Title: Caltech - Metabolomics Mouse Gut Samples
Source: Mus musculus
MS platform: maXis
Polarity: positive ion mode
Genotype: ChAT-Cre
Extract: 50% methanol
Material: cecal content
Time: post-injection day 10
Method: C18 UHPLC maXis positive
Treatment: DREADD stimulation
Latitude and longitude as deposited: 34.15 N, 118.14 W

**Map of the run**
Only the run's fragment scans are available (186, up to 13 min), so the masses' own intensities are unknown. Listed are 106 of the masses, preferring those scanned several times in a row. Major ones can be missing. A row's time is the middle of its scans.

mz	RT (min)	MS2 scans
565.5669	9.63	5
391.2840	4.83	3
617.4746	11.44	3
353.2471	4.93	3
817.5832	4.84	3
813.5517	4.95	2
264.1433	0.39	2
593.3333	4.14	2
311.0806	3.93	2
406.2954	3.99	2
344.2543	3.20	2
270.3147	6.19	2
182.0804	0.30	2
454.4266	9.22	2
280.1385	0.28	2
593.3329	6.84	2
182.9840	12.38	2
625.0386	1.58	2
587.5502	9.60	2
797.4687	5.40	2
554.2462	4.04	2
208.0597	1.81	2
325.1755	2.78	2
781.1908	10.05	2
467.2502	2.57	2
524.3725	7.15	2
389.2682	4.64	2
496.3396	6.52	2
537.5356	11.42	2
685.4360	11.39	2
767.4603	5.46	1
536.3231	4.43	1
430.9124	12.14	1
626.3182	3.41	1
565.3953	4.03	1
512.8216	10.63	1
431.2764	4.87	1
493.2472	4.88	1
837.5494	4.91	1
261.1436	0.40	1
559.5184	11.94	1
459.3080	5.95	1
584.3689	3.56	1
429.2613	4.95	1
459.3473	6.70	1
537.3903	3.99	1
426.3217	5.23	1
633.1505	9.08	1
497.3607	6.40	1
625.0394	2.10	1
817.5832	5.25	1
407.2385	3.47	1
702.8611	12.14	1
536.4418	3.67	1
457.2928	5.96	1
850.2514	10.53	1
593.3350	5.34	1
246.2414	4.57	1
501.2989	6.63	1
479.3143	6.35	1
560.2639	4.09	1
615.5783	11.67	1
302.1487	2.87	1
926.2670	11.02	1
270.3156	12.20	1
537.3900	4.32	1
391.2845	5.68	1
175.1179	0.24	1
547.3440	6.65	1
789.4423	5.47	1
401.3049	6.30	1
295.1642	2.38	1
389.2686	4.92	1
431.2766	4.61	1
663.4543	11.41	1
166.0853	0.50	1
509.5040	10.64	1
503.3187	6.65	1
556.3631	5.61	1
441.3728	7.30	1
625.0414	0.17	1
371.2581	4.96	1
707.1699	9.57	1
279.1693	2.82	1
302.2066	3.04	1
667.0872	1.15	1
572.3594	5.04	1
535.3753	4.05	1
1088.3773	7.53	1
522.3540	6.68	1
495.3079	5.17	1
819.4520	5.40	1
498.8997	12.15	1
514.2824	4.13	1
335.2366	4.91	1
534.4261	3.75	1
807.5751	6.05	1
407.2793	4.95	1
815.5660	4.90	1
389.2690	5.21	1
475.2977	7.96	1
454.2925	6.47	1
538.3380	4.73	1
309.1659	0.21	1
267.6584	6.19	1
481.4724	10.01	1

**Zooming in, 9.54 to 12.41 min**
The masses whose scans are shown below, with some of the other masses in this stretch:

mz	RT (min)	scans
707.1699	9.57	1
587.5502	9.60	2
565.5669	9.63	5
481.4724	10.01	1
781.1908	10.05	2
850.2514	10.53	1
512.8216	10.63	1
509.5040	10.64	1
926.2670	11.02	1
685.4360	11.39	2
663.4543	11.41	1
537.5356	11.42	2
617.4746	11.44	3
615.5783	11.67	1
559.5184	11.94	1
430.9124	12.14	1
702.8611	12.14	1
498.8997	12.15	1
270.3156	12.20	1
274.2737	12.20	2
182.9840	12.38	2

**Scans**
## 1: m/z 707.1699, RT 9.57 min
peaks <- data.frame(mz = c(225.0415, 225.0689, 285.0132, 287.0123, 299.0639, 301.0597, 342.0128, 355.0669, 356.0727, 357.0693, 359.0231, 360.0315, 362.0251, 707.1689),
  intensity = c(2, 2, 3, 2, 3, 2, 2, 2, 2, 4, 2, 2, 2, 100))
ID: Reads as siloxane background ion. This scan alone may not settle the call.

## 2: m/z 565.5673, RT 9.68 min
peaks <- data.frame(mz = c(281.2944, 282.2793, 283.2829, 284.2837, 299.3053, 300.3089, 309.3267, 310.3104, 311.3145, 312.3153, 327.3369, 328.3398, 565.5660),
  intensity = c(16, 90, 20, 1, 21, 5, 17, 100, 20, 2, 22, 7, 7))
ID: Tentative composition C36H73N2O2+. This spectrum alone may not be enough to confirm it.

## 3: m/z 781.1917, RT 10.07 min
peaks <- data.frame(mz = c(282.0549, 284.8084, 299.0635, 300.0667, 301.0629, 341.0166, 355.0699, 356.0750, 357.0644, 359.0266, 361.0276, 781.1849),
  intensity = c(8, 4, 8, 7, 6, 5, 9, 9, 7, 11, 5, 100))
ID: Reads as siloxane background ion.

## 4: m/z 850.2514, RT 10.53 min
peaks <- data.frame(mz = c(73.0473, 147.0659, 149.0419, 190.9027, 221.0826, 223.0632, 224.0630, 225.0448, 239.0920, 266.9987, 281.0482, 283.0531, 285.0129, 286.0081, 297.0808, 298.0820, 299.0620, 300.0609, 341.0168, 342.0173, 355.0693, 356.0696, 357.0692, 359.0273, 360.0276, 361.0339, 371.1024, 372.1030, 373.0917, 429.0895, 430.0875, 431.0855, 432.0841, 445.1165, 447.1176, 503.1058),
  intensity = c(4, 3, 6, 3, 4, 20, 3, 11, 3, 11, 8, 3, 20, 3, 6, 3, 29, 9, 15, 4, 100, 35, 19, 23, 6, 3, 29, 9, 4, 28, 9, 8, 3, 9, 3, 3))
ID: Reads as siloxane background ion.

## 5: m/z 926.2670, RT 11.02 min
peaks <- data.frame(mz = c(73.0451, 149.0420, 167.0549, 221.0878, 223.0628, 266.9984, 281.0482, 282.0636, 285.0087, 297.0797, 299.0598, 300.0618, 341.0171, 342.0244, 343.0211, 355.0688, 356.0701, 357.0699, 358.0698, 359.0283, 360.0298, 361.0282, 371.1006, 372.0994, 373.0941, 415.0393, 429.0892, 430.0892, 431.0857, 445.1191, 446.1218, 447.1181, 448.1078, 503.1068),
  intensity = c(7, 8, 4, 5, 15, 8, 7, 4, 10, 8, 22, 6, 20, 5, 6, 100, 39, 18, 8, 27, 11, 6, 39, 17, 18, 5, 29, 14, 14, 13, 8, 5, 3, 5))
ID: Reads as siloxane background ion.

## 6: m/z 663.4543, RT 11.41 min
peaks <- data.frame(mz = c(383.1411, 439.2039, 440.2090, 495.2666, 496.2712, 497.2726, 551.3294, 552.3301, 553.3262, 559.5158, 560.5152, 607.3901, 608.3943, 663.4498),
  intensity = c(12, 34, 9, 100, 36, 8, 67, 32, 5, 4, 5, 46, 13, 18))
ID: Precursor loses C4H8 to 607.3901. [M+H]+ of C42H63O4P, probably Tris(2,4-di-tert-butylphenyl)phosphate, CC(C)(C)c1ccc(OP(=O)(Oc2ccc(C(C)(C)C)cc2C(C)(C)C)Oc2ccc(C(C)(C)C)cc2C(C)(C)C)c(C(C)(C)C)c1.

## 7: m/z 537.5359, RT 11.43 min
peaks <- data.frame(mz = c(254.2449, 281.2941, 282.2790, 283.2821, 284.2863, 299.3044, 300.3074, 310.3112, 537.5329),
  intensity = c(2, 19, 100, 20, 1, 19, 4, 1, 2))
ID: Tentatively N-[2-(hexadecanoylamino)ethyl]hexadecanamide, CCCCCCCCCCCCCCCC(=O)NCCNC(=O)CCCCCCCCCCCCCCC or a related isomer (C34H68N2O2, [M+H]+).

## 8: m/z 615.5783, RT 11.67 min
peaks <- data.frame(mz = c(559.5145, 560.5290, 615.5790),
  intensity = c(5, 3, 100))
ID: Reads as inorganic or metal-containing ion. This scan alone may not settle the call.

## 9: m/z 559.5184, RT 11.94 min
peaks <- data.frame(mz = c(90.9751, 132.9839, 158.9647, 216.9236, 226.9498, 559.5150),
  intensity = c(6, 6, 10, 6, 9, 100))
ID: Reads as inorganic or metal-containing ion.

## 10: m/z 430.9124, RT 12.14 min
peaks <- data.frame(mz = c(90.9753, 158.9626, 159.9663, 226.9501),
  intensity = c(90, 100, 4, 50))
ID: Reads as salt cluster ion.

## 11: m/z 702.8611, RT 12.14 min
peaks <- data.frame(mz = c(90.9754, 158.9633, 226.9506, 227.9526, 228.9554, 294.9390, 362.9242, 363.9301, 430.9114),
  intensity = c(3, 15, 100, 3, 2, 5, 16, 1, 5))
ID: Reads as salt cluster ion. This scan alone may not settle the call.

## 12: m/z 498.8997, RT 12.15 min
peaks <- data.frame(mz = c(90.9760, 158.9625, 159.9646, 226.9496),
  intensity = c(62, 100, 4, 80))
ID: Reads as salt cluster ion.

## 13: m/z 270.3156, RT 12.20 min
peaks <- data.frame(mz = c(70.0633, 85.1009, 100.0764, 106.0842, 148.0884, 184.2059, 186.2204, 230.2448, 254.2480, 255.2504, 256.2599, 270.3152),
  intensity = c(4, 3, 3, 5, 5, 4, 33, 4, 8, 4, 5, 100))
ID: Composition C18H40N+; not identified further. This scan alone may not settle the call.

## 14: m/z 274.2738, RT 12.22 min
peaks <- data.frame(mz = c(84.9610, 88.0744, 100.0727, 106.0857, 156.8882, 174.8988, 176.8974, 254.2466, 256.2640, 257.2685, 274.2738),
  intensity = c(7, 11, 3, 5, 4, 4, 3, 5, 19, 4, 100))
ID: Composition C16H36NO2+; not identified further.

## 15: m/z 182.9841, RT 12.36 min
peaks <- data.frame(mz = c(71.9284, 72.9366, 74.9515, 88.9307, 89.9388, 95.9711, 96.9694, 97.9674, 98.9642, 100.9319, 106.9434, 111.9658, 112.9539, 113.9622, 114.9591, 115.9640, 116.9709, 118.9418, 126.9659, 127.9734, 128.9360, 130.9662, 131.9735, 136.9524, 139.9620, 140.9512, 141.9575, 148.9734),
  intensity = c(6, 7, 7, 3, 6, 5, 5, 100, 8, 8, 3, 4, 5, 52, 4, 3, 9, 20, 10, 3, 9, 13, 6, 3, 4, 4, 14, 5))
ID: Reads as inorganic or metal-containing ion.

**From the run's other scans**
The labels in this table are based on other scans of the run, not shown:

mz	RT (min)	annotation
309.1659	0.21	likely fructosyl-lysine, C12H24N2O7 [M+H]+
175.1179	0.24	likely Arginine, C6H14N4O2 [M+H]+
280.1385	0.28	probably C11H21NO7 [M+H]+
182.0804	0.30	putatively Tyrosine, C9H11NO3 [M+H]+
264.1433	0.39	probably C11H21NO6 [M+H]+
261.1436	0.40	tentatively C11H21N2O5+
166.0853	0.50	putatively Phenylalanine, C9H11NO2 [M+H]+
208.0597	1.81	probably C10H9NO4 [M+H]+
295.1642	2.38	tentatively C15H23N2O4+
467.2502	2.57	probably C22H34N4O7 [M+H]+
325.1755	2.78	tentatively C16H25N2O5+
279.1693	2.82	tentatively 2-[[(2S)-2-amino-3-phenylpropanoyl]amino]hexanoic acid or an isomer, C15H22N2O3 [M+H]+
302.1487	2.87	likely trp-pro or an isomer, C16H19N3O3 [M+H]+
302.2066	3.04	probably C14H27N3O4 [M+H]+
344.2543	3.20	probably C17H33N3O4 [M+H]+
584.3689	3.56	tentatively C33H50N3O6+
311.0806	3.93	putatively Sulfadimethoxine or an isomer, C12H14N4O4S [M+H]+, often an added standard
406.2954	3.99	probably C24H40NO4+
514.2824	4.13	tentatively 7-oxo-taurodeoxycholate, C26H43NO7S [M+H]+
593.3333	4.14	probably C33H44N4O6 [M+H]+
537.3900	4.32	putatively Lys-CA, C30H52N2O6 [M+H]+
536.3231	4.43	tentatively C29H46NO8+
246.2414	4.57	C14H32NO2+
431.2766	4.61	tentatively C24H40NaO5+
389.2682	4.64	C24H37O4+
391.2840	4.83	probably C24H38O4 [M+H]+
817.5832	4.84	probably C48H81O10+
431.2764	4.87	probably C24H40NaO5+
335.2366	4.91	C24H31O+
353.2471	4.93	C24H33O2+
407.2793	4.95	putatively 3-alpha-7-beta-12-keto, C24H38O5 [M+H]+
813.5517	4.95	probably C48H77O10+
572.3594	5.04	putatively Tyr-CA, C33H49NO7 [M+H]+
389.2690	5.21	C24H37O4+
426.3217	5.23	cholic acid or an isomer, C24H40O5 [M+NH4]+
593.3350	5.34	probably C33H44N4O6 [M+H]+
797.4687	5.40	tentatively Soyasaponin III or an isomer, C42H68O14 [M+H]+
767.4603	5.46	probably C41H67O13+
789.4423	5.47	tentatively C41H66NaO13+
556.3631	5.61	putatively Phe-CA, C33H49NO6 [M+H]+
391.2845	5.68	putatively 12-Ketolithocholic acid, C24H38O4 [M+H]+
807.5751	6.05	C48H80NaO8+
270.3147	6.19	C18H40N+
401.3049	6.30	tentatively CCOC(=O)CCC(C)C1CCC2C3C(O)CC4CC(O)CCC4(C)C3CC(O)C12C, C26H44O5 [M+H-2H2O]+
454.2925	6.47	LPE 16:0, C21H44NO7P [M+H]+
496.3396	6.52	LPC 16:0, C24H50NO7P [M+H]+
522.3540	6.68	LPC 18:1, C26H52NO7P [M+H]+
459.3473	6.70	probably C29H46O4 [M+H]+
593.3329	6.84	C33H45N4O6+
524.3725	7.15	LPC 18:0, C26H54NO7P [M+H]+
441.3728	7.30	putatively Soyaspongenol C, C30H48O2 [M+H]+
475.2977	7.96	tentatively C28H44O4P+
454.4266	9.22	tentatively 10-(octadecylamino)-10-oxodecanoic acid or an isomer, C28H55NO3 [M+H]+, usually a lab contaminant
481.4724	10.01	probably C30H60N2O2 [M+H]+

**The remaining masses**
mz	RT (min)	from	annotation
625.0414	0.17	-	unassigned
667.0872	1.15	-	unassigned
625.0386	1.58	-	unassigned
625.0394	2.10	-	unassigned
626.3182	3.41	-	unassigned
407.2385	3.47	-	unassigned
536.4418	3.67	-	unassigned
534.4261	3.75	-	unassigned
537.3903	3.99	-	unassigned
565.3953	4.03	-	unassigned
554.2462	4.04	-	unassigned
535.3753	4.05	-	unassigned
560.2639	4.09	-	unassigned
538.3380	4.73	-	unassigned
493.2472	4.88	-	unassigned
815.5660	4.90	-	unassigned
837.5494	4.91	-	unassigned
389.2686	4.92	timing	probably [M+H-H2O]+ of the molecule that gives 407.2793 (putatively 3-alpha-7-beta-12-keto)
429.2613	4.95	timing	probably [M+Na]+ of the molecule that gives 407.2793 (putatively 3-alpha-7-beta-12-keto)
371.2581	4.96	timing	probably [M+H-2H2O]+ of the molecule that gives 407.2793 (putatively 3-alpha-7-beta-12-keto)
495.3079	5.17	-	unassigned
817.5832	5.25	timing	probably [2M+H]+ of the molecule that gives 426.3217 (cholic acid or an isomer)
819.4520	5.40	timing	probably [M+Na]+ of the molecule that gives 797.4687 (tentatively Soyasaponin III or an isomer)
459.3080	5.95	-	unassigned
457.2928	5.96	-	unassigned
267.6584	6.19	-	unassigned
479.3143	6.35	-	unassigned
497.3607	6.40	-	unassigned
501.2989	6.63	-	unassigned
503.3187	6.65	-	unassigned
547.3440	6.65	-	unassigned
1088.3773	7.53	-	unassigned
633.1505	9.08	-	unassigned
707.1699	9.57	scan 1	probably a siloxane background ion
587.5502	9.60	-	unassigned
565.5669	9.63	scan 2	tentatively C36H73N2O2+
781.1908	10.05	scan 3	probably a siloxane background ion
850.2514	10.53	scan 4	probably a siloxane background ion
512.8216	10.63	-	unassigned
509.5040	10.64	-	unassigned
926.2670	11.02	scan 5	probably a siloxane background ion
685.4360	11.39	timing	probably [M+Na]+ of the molecule that gives 663.4543 (likely Tris(2,4-di-tert-butylphenyl)phosphate), usually a lab contaminant
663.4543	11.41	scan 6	likely Tris(2,4-di-tert-butylphenyl)phosphate, C42H63O4P [M+H]+, usually a lab contaminant
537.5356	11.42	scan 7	tentatively N-[2-(hexadecanoylamino)ethyl]hexadecanamide or an isomer, C34H68N2O2 [M+H]+, usually a lab contaminant
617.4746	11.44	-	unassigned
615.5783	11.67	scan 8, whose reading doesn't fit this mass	unassigned
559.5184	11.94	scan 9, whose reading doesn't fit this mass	unassigned
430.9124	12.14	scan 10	probably a salt cluster ion
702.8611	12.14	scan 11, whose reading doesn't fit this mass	unassigned
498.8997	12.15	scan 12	probably a salt cluster ion
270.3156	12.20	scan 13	probably C18H40N+
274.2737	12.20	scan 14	probably C16H36NO2+
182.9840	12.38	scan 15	probably an inorganic or metal-containing ion

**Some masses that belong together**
- At 4.95 min, 4 masses probably come from one molecule, putatively 3-alpha-7-beta-12-keto (C24H38O5): 407.2793 [M+H]+, 429.2613 [M+Na]+, 389.2686 [M+H-H2O]+ and 371.2581 [M+H-2H2O]+.
- At 5.23 min, 2 masses probably come from one molecule, cholic acid or an isomer (C24H40O5): 426.3217 [M+NH4]+ and 817.5832 [2M+H]+.
- At 5.40 min, 2 masses probably come from one molecule, tentatively Soyasaponin III or an isomer (C42H68O14): 797.4687 [M+H]+ and 819.4520 [M+Na]+.
- At 11.41 min, 2 masses probably come from one molecule, likely Tris(2,4-di-tert-butylphenyl)phosphate (C42H63O4P), usually a lab contaminant: 663.4543 [M+H]+ and 685.4360 [M+Na]+.